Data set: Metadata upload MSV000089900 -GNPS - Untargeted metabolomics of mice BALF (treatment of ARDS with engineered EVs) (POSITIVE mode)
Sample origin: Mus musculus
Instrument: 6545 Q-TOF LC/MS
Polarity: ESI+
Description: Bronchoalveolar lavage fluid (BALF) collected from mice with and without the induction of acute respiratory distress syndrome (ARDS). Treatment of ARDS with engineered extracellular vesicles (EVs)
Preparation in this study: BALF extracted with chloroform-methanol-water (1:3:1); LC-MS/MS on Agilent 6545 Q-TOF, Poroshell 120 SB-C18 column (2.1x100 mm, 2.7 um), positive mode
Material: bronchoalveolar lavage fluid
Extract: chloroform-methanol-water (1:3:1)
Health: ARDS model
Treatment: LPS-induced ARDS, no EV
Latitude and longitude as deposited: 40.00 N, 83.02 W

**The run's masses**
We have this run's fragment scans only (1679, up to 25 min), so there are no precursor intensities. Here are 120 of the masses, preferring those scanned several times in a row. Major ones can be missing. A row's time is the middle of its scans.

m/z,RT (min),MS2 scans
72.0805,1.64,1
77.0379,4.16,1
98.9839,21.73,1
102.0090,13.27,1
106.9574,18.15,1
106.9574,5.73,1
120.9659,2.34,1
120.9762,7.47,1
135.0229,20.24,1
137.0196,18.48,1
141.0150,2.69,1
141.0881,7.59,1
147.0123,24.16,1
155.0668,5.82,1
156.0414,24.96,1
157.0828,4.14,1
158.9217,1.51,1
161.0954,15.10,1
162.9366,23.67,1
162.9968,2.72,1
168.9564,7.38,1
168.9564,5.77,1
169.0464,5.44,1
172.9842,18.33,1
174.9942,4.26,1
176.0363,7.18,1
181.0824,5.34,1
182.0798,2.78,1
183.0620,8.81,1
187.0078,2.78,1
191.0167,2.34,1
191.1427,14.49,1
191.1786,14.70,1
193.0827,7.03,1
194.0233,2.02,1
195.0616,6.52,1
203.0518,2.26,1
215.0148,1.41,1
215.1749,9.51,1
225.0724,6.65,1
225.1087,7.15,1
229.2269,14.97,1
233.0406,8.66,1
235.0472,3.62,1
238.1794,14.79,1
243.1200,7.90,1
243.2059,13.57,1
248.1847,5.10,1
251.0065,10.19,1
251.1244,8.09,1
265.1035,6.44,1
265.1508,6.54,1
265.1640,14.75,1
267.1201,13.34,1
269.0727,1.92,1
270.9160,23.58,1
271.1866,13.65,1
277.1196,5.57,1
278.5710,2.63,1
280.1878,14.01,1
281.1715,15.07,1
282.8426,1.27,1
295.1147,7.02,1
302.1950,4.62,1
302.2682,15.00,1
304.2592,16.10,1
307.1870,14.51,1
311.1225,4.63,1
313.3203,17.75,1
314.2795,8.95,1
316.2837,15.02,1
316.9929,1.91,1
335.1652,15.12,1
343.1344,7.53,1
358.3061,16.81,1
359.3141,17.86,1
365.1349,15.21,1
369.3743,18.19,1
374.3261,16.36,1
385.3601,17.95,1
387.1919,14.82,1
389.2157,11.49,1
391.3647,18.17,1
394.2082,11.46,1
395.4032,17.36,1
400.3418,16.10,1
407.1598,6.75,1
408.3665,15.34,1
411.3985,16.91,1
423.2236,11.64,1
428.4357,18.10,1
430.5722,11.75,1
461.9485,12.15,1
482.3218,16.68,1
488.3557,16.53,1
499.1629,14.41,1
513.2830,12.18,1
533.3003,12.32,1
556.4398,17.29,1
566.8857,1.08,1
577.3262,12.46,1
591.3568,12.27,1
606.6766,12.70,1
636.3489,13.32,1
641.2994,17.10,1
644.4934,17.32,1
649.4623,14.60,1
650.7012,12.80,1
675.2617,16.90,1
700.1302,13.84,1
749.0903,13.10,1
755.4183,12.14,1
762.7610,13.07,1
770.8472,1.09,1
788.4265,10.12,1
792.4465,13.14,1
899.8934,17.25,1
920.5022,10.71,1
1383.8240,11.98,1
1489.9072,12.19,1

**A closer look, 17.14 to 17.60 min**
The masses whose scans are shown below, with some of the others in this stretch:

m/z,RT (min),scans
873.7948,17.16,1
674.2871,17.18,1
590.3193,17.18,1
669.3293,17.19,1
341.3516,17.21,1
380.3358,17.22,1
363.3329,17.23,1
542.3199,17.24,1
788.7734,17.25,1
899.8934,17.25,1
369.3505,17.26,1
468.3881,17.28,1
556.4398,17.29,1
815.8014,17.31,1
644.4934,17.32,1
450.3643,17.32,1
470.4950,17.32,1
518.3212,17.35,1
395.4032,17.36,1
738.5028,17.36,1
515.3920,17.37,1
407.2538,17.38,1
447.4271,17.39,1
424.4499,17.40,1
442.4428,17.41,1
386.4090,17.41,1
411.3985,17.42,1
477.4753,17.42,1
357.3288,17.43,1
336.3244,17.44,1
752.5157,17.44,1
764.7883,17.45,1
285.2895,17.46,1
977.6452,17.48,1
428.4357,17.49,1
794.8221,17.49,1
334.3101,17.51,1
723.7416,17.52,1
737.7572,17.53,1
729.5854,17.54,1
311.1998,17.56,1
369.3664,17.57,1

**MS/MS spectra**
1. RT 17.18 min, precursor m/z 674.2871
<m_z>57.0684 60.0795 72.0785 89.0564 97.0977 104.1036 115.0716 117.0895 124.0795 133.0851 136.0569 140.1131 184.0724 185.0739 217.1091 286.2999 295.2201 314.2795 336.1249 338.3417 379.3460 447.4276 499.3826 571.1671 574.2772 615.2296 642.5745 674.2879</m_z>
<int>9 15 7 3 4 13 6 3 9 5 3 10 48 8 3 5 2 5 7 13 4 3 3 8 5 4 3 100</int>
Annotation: No formula scored well. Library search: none.

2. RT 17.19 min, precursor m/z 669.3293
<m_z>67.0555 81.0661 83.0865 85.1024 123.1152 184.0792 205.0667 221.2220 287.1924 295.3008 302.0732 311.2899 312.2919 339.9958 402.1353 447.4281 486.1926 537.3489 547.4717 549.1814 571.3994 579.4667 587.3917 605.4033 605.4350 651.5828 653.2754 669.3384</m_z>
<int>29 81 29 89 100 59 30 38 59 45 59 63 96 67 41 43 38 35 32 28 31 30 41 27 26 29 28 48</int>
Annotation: No formula scored well. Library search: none.

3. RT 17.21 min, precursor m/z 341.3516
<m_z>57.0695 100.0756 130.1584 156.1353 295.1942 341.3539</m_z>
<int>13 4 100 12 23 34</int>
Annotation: C21H45N2O+; most likely C21H44N2O as [M+H]+. No structure assigned. Confidence 0.97. Likely class: Organic carbonic acids and derivatives.
Peaks:
  57.0695 = C4H9+
  130.1584 = C8H20N+
  341.3539 = C21H45N2O+ (precursor)
Possible structures for C21H44N2O [M+H]+ (probability):
  48% 1,1-dibutyl-3-dodecylurea, CCCCCCCCCCCCNC(=O)N(CCCC)CCCC
  52% none of these

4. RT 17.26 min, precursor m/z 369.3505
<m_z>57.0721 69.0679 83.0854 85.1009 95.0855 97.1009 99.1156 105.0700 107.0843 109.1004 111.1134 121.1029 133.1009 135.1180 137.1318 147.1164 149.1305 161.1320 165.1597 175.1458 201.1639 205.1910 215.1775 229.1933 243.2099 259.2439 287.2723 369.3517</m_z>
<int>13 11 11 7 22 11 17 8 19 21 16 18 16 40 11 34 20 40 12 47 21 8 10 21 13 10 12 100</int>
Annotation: Ion formula C27H45+; adduct and structure open. Confidence 1.00. Likely class: Steroids and steroid derivatives.
Peaks:
  69.0679 = C5H9+
  83.0854 = C6H11+
  85.1009 = C6H13+
  95.0855 = C7H11+
  97.1009 = C7H13+
  99.1156 = C7H15+
  105.0700 = C8H9+
  107.0843 = C8H11+
  109.1004 = C8H13+
  133.1009 = C10H13+
  135.1180 = C10H15+
  137.1318 = C10H17+
  147.1164 = C11H15+
  149.1305 = C11H17+
  161.1320 = C12H17+
  175.1458 = C13H19+
  201.1639 = C15H21+
  215.1775 = C16H23+
  229.1933 = C17H25+
  243.2099 = C18H27+
  259.2439 = C19H31+
  287.2723 = C21H35+ loss of C6H10
  369.3517 = C27H45+ (precursor)

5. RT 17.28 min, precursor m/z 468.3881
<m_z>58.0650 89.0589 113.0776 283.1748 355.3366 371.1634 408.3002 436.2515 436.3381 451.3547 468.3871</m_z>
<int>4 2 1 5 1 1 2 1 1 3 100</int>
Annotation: Ion formula C24H54NO7+; adduct and structure open. A better scan would help confirm this. Confidence 0.92.
Peaks:
  283.1748 = C12H27O7+
  468.3871 = C24H54NO7+ (precursor)

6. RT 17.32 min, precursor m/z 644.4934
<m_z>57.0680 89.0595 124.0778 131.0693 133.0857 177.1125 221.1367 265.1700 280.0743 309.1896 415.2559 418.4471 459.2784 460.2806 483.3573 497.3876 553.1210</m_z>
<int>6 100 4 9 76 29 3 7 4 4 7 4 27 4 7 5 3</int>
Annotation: C32H70NO11+; most likely C32H66O11 as [M+NH4]+. No structure assigned. Confidence 0.87.
Peaks:
  57.0680 = C4H9+
  89.0595 = C4H9O2+
  131.0693 = C6H11O3+
  133.0857 = C6H13O3+
  177.1125 = C8H17O4+
  415.2559 = C18H39O10+
  459.2784 = C20H43O11+
  497.3876 = C29H53O6+
Possible structures for C32H66O11 [M+NH4]+ (probability):
  37% CCCCCCCCCCCCOCCOCCOCCOCCOCCOCCOCCOCCOCCOCCO
  6% CC(C)CC(C)CC(CC(C)C)OCCOCCOCCOCCOCCOCCOCCOCCOCCOCCO
  4% CCCCCCCCCCC(C)OCCOCCOCCOCCOCCOCCOCCOCCOCCOCCO (in silico)
  53% none of these

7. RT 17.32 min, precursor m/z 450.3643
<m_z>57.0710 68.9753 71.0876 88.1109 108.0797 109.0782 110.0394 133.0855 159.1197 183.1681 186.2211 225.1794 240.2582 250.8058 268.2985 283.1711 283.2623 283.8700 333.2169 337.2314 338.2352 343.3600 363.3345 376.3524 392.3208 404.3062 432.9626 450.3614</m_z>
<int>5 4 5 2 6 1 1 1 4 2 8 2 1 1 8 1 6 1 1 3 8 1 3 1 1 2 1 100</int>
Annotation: No formula scored well. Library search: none.

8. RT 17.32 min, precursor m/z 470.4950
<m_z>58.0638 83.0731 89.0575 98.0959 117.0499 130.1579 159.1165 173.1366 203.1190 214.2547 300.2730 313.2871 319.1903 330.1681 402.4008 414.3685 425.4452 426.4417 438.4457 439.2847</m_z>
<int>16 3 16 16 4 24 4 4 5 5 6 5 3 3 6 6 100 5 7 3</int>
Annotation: No formula scored well. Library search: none.

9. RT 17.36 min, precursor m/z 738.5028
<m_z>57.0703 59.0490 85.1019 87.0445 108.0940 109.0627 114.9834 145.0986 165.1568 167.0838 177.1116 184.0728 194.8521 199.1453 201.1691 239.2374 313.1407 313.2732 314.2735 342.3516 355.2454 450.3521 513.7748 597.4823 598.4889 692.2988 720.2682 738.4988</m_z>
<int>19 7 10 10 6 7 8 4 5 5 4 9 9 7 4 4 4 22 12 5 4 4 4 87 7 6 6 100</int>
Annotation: Tentative composition C41H73NO8P+.

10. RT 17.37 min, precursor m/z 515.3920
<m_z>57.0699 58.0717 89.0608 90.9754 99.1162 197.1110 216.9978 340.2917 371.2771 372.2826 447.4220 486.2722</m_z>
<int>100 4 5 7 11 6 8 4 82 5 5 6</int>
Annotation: C29H55O7+; most likely C29H54O7 as [M+H]+. No structure assigned. Confidence 0.95.
Peaks:
  57.0699 = C4H9+
  99.1162 = C7H15+
  371.2771 = C21H39O5+
Possible structures for C29H54O7 [M+H]+ (probability):
  30% CCCCC(CC)C(=O)OCC(CO)(COC(=O)C(CC)CCCC)COC(=O)C(CC)CCCC
  8% CCCC(CCC)C(=O)OCC(CO)(COC(=O)C(CCC)CCC)COC(=O)C(CCC)CCC (in silico)
  62% none of these

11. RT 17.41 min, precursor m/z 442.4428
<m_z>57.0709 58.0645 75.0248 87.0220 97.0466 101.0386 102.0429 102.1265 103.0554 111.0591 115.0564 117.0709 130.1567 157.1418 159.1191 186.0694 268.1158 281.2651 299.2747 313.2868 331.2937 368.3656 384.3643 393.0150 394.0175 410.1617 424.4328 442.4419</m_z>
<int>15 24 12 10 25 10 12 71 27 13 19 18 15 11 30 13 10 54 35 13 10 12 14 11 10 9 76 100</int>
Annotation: Losses from the precursor: H2O to 424.4328. No formula scored well. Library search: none.

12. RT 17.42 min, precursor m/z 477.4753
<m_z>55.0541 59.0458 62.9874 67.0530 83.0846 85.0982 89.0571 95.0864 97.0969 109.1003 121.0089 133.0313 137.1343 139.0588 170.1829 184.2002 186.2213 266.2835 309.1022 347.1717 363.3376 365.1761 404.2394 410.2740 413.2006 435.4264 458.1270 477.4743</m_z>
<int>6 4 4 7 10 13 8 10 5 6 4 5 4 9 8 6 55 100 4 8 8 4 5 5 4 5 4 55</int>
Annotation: C31H61N2O+; most likely C31H60N2O as [M+H]+. No structure assigned. A better scan would help confirm this. Confidence 0.78.
Peaks:
  55.0541 = C4H7+
  67.0530 = C5H7+
  83.0846 = C6H11+
  95.0864 = C7H11+
  109.1003 = C8H13+
  186.2213 = C12H28N+
  266.2835 = C18H36N+
  363.3376 = C23H43N2O+
  435.4264 = C28H55N2O+ loss of C3H6
  477.4743 = C31H61N2O+ (precursor)
Possible structures for C31H60N2O [M+H]+ (probability):
  14% CCCCCC=CCC=CCCCCCCCCNC(=O)NCCCCCCCCCCCC (in silico)
  86% none of these

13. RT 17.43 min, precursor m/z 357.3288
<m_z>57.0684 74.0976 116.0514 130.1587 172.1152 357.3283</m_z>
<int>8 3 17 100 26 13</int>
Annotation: C21H45N2S+; most likely C21H44N2S as [M+H]+. No structure assigned. Confidence 0.96.
Peaks:
  57.0684 = C4H9+
  116.0514 = C5H10NS+
  130.1587 = C8H20N+
  172.1152 = C9H18NS+
  357.3283 = C21H45N2S+ (precursor)
Possible structures for C21H44N2S [M+H]+ (probability):
  22% CCCCCCCCCCCCNC(=S)N(CCCC)CCCC (in silico)
  78% none of these

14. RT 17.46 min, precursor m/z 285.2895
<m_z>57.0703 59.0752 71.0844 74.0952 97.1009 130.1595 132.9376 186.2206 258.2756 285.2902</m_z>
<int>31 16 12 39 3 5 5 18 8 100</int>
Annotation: C17H37N2O+; most likely C17H36N2O as [M+H]+. No structure assigned. Confidence 0.96.
Peaks:
  57.0703 = C4H9+
  71.0844 = C5H11+
  74.0952 = C4H12N+
  97.1009 = C7H13+
  130.1595 = C8H20N+
  186.2206 = C12H28N+ loss of C5H9NO
  258.2756 = C16H36NO+ loss of HCN
  285.2902 = C17H37N2O+ (precursor)
Possible structures for C17H36N2O [M+H]+ (probability):
  19% 1-butyl-3-dodecylurea, CCCCCCCCCCCCNC(=O)NCCCC
  81% none of these

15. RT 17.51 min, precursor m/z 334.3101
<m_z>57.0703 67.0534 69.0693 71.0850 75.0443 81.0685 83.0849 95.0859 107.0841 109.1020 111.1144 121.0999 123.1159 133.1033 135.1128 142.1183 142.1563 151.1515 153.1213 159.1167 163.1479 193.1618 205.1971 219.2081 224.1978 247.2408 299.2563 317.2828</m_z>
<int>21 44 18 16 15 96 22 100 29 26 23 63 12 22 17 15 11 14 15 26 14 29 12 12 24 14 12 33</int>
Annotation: Ion formula C22H40NO+; adduct and structure open. Confidence 1.00.
Peaks:
  57.0703 = C4H9+
  67.0534 = C5H7+
  69.0693 = C5H9+
  71.0850 = C5H11+
  81.0685 = C6H9+
  83.0849 = C6H11+
  95.0859 = C7H11+
  107.0841 = C8H11+
  109.1020 = C8H13+
  121.0999 = C9H13+
  123.1159 = C9H15+
  159.1167 = C12H15+
  163.1479 = C12H19+
  219.2081 = C16H27+
  224.1978 = C14H26NO+
  247.2408 = C18H31+ loss of C4H9NO
  317.2828 = C22H37O+ loss of NH3

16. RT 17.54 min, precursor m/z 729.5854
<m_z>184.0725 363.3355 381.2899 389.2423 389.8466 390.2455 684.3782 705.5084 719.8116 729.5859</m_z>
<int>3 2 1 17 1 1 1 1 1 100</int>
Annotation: Candidate ion formulas, none certain: C42H82O7P+ 0.10. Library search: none.

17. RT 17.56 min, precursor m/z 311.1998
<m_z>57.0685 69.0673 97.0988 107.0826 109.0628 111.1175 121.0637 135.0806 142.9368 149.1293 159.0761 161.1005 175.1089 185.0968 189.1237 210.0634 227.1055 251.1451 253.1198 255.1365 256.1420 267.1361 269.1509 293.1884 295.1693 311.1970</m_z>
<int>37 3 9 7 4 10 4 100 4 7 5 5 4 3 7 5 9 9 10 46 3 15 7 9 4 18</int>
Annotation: Tentative composition C21H27O2+. Confidence 0.55.
Peaks:
  57.0685 = C4H9+
  111.1175 = C8H15+
  121.0637 = C8H9O+
  135.0806 = C9H11O+
  227.1055 = C15H15O2+ loss of C6H12
  251.1451 = C18H19O+ loss of C3H8O
  253.1198 = C17H17O2+ loss of C4H10
  255.1365 = C17H19O2+ loss of C4H8
  267.1361 = C18H19O2+ loss of C3H8
  269.1509 = C18H21O2+ loss of C3H6
  293.1884 = C21H25O+ loss of H2O
  295.1693 = C20H23O2+ loss of CH4
  311.1970 = C21H27O2+ (precursor)

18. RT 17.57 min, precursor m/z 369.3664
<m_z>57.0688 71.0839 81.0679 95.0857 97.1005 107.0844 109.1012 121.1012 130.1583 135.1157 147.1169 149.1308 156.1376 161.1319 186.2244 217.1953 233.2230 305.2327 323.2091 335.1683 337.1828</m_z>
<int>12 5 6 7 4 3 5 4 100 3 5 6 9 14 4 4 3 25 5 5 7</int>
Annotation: No formula scored well. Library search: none.

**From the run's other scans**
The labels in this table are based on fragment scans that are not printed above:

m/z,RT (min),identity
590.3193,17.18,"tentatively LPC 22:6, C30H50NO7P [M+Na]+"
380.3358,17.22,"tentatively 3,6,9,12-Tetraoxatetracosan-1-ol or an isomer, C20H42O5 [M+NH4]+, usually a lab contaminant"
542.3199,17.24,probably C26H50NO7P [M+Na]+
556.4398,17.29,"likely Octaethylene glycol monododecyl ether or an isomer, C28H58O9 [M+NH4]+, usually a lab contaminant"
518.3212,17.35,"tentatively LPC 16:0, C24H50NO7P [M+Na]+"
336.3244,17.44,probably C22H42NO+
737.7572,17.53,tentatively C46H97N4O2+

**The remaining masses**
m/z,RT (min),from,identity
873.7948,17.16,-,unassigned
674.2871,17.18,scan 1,unassigned
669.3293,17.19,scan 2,unassigned
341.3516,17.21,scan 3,probably C21H44N2O [M+H]+
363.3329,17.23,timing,probably [M+Na]+ of the molecule that gives 341.3516 (C21H44N2O)
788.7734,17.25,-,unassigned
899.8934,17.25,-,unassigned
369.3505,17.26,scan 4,C27H45+
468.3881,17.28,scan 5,probably C24H54NO7+
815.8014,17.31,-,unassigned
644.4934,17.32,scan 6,probably C32H66O11 [M+NH4]+
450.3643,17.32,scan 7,unassigned
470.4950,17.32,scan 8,unassigned
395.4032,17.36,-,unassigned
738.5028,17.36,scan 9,tentatively C41H73NO8P+
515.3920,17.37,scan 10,probably C29H54O7 [M+H]+
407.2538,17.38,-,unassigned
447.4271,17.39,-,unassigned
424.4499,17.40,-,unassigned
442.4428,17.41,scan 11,unassigned
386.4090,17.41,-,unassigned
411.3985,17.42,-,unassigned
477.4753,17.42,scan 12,probably C31H60N2O [M+H]+
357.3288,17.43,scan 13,probably C21H44N2S [M+H]+
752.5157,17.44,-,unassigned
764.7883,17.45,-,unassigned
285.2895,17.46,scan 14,probably C17H36N2O [M+H]+
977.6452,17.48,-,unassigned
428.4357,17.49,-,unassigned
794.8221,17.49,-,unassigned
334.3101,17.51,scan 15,C22H40NO+
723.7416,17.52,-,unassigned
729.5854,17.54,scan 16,unassigned
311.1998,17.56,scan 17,tentatively C21H27O2+
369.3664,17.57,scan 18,unassigned

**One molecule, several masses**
- At 17.21 min, 2 masses probably come from one molecule, C21H44N2O: 341.3516 [M+H]+ and 363.3329 [M+Na]+.